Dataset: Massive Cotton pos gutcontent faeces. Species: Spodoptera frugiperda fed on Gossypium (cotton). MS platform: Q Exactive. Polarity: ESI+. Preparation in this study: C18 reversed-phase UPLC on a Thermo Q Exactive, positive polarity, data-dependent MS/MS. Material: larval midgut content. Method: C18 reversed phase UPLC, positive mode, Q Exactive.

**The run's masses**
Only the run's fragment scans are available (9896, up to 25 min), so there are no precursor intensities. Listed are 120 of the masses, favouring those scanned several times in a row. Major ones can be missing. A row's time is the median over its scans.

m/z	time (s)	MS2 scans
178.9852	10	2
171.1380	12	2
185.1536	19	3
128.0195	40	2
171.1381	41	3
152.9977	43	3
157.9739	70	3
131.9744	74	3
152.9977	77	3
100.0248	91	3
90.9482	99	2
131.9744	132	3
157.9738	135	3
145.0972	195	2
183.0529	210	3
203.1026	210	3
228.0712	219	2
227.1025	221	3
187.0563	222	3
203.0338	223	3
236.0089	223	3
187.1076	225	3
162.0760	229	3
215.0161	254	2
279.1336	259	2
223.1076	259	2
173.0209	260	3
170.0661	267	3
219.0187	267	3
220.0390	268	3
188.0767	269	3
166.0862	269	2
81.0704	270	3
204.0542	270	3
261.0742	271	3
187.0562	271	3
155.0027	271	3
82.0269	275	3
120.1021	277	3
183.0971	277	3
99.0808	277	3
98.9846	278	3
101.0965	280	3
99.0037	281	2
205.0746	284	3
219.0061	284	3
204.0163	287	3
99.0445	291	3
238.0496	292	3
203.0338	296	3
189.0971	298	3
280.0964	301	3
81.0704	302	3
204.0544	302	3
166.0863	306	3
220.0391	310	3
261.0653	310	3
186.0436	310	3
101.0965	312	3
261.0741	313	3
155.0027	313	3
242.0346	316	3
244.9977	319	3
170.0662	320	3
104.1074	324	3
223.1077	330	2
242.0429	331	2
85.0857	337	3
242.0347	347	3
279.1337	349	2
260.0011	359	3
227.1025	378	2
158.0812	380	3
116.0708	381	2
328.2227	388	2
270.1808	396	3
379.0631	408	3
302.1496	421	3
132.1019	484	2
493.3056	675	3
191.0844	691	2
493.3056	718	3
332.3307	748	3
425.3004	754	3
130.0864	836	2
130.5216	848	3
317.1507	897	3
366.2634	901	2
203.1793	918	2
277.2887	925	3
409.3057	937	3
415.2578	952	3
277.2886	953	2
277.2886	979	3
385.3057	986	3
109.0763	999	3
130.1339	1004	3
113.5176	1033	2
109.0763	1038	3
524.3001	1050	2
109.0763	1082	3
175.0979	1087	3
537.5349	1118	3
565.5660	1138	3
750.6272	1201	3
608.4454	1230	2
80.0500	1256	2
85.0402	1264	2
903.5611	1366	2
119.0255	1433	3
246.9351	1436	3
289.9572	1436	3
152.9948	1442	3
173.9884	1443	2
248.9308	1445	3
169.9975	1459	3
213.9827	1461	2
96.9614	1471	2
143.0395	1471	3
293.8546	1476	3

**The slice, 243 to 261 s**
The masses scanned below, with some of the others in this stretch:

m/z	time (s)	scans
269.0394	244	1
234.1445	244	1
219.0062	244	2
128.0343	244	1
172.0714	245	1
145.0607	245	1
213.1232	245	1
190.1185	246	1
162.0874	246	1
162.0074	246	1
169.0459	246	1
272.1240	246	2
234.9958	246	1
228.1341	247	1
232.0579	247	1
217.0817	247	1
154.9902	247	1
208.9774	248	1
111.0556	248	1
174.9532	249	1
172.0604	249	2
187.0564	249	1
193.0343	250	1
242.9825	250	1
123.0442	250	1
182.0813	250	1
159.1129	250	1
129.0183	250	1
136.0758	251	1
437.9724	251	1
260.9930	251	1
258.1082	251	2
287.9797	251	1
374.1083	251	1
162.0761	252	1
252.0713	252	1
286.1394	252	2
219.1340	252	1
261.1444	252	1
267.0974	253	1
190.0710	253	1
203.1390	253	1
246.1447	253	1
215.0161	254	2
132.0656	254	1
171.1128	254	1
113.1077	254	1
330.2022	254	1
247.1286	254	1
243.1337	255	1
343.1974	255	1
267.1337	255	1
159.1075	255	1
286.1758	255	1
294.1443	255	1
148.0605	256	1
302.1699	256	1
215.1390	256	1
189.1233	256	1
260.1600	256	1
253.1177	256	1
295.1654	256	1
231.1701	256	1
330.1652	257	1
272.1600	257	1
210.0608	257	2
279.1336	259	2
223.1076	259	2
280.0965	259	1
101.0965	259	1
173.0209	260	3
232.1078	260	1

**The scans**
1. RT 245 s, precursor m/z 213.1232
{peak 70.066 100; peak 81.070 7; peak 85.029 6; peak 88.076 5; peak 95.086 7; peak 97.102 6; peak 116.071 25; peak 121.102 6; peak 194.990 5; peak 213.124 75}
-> Fragment formulas: 121.102 C9H13+, 116.071 C5H10NO2+, 95.086 C7H11+, 85.029 C4H5O2+, 81.070 C6H9+, 70.066 C4H8N+. Ion C10H17N2O3+, likely [M+H]+ of C10H16N2O3; structure open.
Possible structures for C10H16N2O3 [M+H]+ (probability): Pro-Pro, O=C(O)C1CCCN1C(=O)C1CCCN1, p=53% | other, p=47%

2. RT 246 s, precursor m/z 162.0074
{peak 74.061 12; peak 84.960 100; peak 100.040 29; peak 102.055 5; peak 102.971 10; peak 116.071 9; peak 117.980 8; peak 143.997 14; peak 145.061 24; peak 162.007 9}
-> Likely inorganic or metal-containing ion.

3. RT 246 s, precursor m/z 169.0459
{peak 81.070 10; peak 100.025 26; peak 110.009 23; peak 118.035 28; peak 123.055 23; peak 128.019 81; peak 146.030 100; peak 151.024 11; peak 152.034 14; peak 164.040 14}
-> Probably not a sample metabolite as such: magnesium adduct ion, MgC5H9N2O3+. This scan alone may not settle the call.

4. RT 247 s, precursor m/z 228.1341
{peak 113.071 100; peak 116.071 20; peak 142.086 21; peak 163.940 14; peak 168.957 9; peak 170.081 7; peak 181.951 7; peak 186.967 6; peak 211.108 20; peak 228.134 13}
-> Assigned ions: 211.108 C10H15N2O3+, 142.086 C7H12NO2+, 116.071 C5H10NO2+, 113.071 C5H9N2O+. Ion C10H18N3O3+, likely [M+H]+ of C10H17N3O3; structure open.

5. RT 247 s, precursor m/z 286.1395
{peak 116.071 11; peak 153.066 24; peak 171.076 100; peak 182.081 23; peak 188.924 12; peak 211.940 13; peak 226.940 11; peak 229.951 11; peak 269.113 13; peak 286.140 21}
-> Fragments: 182.081 C9H12NO3+, 171.076 C7H11N2O3+, 153.066 C7H9N2O2+. Ion C12H20N3O5+, likely [M+H]+ of C12H19N3O5; structure open. Likely class: Carboxylic acids and derivatives.

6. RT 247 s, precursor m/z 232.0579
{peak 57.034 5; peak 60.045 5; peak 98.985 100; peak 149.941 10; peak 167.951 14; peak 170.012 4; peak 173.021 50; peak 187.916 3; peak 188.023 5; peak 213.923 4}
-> Peaks explained: 173.021 C3H10O6P+, 98.985 H4O4P+. The ion is C5H15NO7P+.

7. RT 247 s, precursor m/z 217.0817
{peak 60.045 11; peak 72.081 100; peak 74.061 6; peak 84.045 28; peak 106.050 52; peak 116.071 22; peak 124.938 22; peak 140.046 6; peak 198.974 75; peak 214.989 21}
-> Fragments: 106.050 C3H8NO3+, 72.081 C4H10N+. Ion C8H13N2O5+, likely [M+H]+ of C8H12N2O5; structure open.
Possible structures for C8H12N2O5 [M+H]+ (probability): O=C1CCC(C(=O)NC(CO)C(=O)O)N1, p=22% | other, p=78%

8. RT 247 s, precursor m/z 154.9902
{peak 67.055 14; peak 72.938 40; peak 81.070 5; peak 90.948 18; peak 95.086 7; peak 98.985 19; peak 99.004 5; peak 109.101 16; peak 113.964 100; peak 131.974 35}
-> Likely inorganic or metal-containing ion.

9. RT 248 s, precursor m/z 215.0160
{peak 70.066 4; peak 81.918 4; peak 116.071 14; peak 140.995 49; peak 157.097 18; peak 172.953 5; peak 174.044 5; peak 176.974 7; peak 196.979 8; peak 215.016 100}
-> The ion is C6H8NaO7+. This ion alone may not settle the call.

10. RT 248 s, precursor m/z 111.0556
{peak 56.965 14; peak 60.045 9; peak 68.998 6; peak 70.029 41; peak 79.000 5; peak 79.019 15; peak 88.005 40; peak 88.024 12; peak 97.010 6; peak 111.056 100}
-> Fragments with one fitting formula: 79.019 C5H3O+, 70.029 C3H4NO+, 60.045 C2H6NO+.

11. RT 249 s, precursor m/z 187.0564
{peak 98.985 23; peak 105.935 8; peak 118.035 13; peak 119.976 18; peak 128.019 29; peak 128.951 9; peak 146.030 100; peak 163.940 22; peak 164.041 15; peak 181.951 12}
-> Probably not a sample metabolite as such: magnesium adduct ion, MgC5H11N2O4+. This scan alone may not settle the call.

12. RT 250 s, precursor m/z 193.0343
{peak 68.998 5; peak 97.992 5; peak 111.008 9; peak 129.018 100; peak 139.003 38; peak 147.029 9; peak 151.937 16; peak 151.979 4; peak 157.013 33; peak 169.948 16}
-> Peaks explained: 157.013 C6H5O5+, 129.018 C5H5O4+. [M+H]+ of Citric acid (C6H8O7); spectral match. O=C(O)CC(O)(CC(=O)O)C(=O)O Regioisomers cannot be ruled out by MS2.

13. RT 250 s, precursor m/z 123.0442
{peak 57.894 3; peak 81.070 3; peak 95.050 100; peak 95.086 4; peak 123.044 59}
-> The ion is C7H7O2+. May be an in-source fragment.

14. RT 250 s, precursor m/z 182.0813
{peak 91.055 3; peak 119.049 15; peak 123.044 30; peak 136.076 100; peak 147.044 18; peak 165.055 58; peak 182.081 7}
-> Assigned ions: 165.055 C9H9O3+, 147.044 C9H7O2+, 136.076 C8H10NO+, 123.044 C7H7O2+. [M+H]+, C9H11NO3, NC(Cc1ccc(O)cc1)C(=O)O, Tyrosine [level 2]

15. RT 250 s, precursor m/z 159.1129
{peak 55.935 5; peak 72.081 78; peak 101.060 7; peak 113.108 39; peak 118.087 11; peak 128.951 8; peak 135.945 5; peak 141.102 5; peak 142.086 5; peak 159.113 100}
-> Assigned product ions: 118.087 C5H12NO2+, 113.108 C6H13N2+, 72.081 C4H10N+. Ion C7H15N2O2+, likely [M+H]+ of C7H14N2O2; structure open.
Possible structures for C7H14N2O2 [M+H]+ (probability): CC(=N)NC(C(=O)O)C(C)C (in silico), p=16% | other, p=84%

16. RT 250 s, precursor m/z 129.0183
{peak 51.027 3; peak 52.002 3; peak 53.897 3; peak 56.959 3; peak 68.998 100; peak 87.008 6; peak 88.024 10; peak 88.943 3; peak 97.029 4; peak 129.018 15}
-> Assigned product ions: 87.008 C3H3O3+, 68.998 C3HO2+. Tentative composition C5H5O4+. May be an in-source fragment.

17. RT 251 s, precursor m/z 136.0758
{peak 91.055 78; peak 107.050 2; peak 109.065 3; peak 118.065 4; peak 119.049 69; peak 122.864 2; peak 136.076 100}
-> Assigned ions: 119.049 C8H7O+, 91.055 C7H7+. The ion is C8H10NO+. May be an in-source fragment.

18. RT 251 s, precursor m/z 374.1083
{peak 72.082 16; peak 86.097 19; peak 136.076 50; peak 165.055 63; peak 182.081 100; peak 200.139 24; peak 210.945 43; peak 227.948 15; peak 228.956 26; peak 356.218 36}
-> Assigned product ions: 182.081 C9H12NO3+, 165.055 C9H9O3+. Ion C15H20NO10+, likely [M+H]+ of C15H19NO10; structure open. Likely class: Carboxylic acids and derivatives.

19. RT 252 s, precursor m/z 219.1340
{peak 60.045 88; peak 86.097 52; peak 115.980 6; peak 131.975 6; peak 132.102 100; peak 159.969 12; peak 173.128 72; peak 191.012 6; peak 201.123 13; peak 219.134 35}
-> Fragment formulas: 132.102 C6H14NO2+, 60.045 C2H6NO+. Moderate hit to Serylleucine, CC(C)CC(NC(=O)C(N)CO)C(=O)O; C9H18N2O4 as [M+H]+. The formula is firmer than the structure.

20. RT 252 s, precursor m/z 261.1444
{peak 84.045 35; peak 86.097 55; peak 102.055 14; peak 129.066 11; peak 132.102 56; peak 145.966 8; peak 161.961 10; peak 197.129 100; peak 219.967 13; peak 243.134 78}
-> Fragments: 243.134 C11H19N2O4+, 197.129 C10H17N2O2+, 132.102 C6H14NO2+, 86.097 C5H12N+. Ion C11H21N2O5+, likely [M+H]+ of C11H20N2O5; structure open. Likely class: Carboxylic acids and derivatives.
Possible structures for C11H20N2O5 [M+H]+ (probability): Glu-Leu, CC(C)CC(NC(=O)C(N)CCC(=O)O)C(=O)O, p=50% | glutamylisoleucine, CCC(C)C(NC(=O)C(N)CCC(=O)O)C(=O)O, p=6% | other, p=44%

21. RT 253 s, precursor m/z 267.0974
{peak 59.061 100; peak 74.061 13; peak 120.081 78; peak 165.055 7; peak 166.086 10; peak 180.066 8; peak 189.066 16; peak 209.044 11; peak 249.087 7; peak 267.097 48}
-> Assigned product ions: 120.081 C8H10N+, 59.061 C2H7N2+. The ion is C12H15N2O5+.

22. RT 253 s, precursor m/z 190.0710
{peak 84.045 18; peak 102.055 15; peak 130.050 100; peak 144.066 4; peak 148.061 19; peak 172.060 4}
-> Fragments: 148.061 C5H10NO4+, 130.050 C5H8NO3+, 84.045 C4H6NO+. C7H11NO5, seen as [M+H]+. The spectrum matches N-acetyl-dl-glutamic acid, CC(O)=NC(CCC(=O)O)C(=O)O (MSI level 2).

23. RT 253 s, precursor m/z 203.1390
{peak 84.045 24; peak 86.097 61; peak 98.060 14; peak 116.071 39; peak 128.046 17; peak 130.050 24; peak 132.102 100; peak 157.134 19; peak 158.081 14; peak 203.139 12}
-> Peaks explained: 157.134 C8H17N2O+, 132.102 C6H14NO2+, 130.050 C5H8NO3+, 116.071 C5H10NO2+, 86.097 C5H12N+, 84.045 C4H6NO+. Ion C9H19N2O3+, likely [M+H]+ of C9H18N2O3; structure open. Likely class: Carboxylic acids and derivatives.
Possible structures for C9H18N2O3 [M+H]+ (probability): Ala-Leu, CC(C)CC(NC(=O)C(C)N)C(=O)O, p=49% | Ala-Ile, CCC(C)C(NC(=O)C(C)N)C(=O)O, p=24% | other, p=27%

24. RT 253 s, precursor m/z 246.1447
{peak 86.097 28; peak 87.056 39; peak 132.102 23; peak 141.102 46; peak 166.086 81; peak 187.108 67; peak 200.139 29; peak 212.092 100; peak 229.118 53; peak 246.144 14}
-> Assigned product ions: 229.118 C10H17N2O4+, 187.108 C8H15N2O3+, 166.086 C9H12NO2+, 141.102 C7H13N2O+. Ion C10H20N3O4+, likely [M+H]+ of C10H19N3O4; structure open.
Possible structures for C10H19N3O4 [M+H]+ (probability): Asparaginyl-Isoleucine, CCC(C)C(NC(=O)C(N)CC(N)=O)C(=O)O, p=18% | Asn-Leu, CC(C)CC(NC(=O)C(N)CC(N)=O)C(=O)O, p=4% | other, p=78%

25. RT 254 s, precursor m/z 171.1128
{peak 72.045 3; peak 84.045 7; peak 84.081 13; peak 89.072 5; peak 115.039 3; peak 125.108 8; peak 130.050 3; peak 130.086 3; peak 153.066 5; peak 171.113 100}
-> Peaks explained: 125.108 C7H13N2+, 84.081 C5H10N+, 84.045 C4H6NO+. The ion is C8H15N2O2+.

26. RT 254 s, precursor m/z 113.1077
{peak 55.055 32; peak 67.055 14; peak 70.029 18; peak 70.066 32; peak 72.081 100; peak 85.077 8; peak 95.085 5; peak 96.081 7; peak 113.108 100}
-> The ion is C6H13N2+.

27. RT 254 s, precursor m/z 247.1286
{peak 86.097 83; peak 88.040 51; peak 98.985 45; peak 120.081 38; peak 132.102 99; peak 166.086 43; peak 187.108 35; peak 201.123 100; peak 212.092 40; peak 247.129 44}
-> Peaks explained: 201.123 C9H17N2O3+, 132.102 C6H14NO2+, 88.040 C3H6NO2+, 86.097 C5H12N+. [M+H]+ of C10H18N2O5; a weak lead is aspartylleucine, CC(C)CC(NC(=O)C(N)CC(=O)O)C(=O)O or something close to it.

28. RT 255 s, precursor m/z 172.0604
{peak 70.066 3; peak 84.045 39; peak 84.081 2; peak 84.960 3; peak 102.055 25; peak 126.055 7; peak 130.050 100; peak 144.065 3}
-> Appears at about the same time as scan 22, and together they fit one molecule, C7H11NO5, as [M+H]+ there and [M+H-H2O]+ here. Tentatively N-acetyl-dl-glutamic acid, CC(=O)NC(CCC(=O)O)C(=O)O (C7H11NO5, [M+H-H2O]+).
Possible structures for C7H11NO5 [M+H-H2O]+ (probability): N-acetyl-dl-glutamic acid, CC(=O)NC(CCC(=O)O)C(=O)O, p=64% | other, p=36%

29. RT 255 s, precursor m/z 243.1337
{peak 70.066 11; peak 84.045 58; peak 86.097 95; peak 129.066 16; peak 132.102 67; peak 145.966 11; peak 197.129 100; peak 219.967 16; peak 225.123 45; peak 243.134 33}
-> Fragment formulas: 225.123 C11H17N2O3+, 197.129 C10H17N2O2+, 132.102 C6H14NO2+, 129.066 C5H9N2O2+, 86.097 C5H12N+, 84.045 C4H6NO+. The ion is C11H19N2O4+.

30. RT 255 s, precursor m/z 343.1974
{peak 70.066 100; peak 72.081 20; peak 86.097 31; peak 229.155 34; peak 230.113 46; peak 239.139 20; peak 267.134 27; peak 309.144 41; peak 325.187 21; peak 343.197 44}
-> [M+H]+ of C15H26N4O5; a weak lead is Asn-Pro-Ile, CCC(C)C(NC(=O)C1CCCN1C(=O)C(N)CC(N)=O)C(=O)O or something close to it.
Possible structures for C15H26N4O5 [M+H]+ (probability): Asn-Pro-Ile, CCC(C)C(NC(=O)C1CCCN1C(=O)C(N)CC(N)=O)C(=O)O, p=13% | Asn-Pro-Leu, CC(C)CC(NC(=O)C1CCCN1C(=O)C(N)CC(N)=O)C(=O)O, p=8% | other, p=79%

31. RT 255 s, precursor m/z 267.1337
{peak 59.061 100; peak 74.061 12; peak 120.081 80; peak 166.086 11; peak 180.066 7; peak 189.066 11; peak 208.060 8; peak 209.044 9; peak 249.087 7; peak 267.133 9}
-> Assigned product ions: 189.066 C10H9N2O2+, 120.081 C8H10N+, 74.061 C3H8NO+, 59.061 C2H7N2+. Tentative composition C13H19N2O4+.

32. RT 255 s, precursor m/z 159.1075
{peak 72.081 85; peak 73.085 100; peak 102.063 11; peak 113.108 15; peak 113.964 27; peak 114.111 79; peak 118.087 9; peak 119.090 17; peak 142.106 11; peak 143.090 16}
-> No confident match or formula.

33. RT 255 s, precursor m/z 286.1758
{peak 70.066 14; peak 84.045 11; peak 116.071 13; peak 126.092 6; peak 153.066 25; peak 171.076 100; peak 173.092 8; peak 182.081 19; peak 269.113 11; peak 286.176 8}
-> Tentative composition C13H24N3O4+. This spectrum alone may not be enough to confirm it.

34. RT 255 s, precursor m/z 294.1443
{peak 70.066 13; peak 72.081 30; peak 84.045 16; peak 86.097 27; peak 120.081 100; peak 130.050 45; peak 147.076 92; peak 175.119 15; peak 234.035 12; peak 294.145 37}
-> Marker ions: 120.081 phenylalanine immonium. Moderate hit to Phe-Gln, NC(=O)CCC(NC(=O)C(N)Cc1ccccc1)C(=O)O; C14H19N3O4 as [M+H]+. The formula is firmer than the structure.

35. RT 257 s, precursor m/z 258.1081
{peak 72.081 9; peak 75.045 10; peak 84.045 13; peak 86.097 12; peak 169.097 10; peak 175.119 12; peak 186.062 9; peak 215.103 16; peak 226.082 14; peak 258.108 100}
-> Assigned product ions: 226.082 C9H12N3O4+, 215.103 C9H15N2O4+. The ion is C10H16N3O5+.

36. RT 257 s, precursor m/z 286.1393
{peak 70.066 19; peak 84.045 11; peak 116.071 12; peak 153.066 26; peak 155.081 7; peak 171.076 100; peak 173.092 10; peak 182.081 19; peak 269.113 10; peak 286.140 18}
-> Assigned ions: 182.081 C9H12NO3+, 171.076 C7H11N2O3+, 153.066 C7H9N2O2+, 70.066 C4H8N+. Ion C12H20N3O5+, likely [M+H]+ of C12H19N3O5; structure open.

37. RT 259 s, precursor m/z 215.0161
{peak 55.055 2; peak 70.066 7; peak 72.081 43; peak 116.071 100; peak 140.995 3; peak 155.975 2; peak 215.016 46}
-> Elutes with scan 12, and the two masses fit one molecule, C6H8O7, as [M+H]+ there and [M+Na]+ here. That would make the ion C6H8NaO7+.

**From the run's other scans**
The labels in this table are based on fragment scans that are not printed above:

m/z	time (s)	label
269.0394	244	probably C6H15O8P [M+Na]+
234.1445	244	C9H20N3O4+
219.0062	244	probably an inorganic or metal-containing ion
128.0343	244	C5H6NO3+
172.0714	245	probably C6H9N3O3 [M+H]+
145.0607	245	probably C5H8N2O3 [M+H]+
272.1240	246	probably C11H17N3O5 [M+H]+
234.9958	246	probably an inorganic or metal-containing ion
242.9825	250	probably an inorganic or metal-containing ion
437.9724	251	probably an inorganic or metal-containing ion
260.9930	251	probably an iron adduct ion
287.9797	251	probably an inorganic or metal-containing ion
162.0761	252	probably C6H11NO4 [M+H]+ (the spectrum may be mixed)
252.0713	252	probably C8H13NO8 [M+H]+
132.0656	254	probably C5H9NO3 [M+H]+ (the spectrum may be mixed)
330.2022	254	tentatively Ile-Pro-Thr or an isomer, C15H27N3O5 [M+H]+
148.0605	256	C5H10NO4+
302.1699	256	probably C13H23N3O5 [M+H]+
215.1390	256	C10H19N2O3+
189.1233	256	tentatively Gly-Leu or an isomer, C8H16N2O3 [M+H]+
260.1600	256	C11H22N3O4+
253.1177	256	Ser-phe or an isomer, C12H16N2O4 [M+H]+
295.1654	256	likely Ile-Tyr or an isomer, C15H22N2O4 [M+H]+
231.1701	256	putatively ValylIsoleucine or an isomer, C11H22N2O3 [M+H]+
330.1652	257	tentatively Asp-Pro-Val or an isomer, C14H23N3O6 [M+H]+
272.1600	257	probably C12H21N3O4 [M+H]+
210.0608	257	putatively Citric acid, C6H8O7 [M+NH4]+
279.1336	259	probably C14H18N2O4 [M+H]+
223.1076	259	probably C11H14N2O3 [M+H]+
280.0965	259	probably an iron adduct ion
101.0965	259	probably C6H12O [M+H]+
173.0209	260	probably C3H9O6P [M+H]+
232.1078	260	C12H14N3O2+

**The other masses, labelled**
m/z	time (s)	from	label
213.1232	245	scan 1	probably C10H16N2O3 [M+H]+
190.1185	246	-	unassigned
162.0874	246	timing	probably [M+NH4]+ of the molecule that gives 145.0607 (C5H8N2O3)
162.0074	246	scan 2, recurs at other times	probably an inorganic or metal-containing ion (perhaps background, or a peak's tail)
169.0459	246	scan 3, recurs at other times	probably a magnesium adduct ion (perhaps background, or a peak's tail)
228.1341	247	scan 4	probably C10H17N3O3 [M+H]+
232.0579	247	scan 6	C5H15NO7P+
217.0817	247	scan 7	probably C8H12N2O5 [M+H]+
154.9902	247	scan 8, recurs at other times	probably an inorganic or metal-containing ion (perhaps background, or a peak's tail)
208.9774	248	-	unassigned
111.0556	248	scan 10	unassigned
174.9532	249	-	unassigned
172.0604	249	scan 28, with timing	probably [M+H-H2O]+ of the molecule that gives 190.0710 (putatively N-acetyl-dl-glutamic acid)
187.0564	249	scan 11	probably a magnesium adduct ion
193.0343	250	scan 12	putatively Citric acid, C6H8O7 [M+H]+
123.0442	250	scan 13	C7H7O2+
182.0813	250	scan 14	putatively Tyrosine, C9H11NO3 [M+H]+
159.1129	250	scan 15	probably C7H14N2O2 [M+H]+
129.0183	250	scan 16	tentatively C5H5O4+
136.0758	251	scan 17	C8H10NO+
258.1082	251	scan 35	C10H16N3O5+
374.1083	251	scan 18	probably C15H19NO10 [M+H]+
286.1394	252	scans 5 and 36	probably C12H19N3O5 [M+H]+
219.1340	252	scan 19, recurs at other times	tentatively Serylleucine or an isomer, C9H18N2O4 [M+H]+ (perhaps background, or a peak's tail)
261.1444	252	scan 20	probably C11H20N2O5 [M+H]+
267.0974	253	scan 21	C12H15N2O5+
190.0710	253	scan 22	putatively N-acetyl-dl-glutamic acid, C7H11NO5 [M+H]+
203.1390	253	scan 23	probably C9H18N2O3 [M+H]+
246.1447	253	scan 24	probably C10H19N3O4 [M+H]+
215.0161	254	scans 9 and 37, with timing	probably [M+Na]+ of the molecule that gives 193.0343 (putatively Citric acid)
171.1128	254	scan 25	C8H15N2O2+
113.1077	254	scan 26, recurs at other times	C6H13N2+ (perhaps background, or a peak's tail)
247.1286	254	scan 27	tentatively aspartylleucine or an isomer, C10H18N2O5 [M+H]+
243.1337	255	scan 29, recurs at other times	C11H19N2O4+ (perhaps background, or a peak's tail)
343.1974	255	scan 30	tentatively Asn-Pro-Ile or an isomer, C15H26N4O5 [M+H]+
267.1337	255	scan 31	tentatively C13H19N2O4+
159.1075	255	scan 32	unassigned
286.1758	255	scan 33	tentatively C13H24N3O4+
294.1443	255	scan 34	tentatively Phe-Gln or an isomer, C14H19N3O4 [M+H]+

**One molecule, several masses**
- At 245 s, 2 masses probably come from one molecule, C5H8N2O3: 145.0607 [M+H]+ and 162.0874 [M+NH4]+.
- At 250 s, 2 masses probably come from one molecule, putatively Citric acid (C6H8O7): 193.0343 [M+H]+ and 215.0161 [M+Na]+.
- At 253 s, 2 masses probably come from one molecule, putatively N-acetyl-dl-glutamic acid (C7H11NO5): 190.0710 [M+H]+ and 172.0604 [M+H-H2O]+.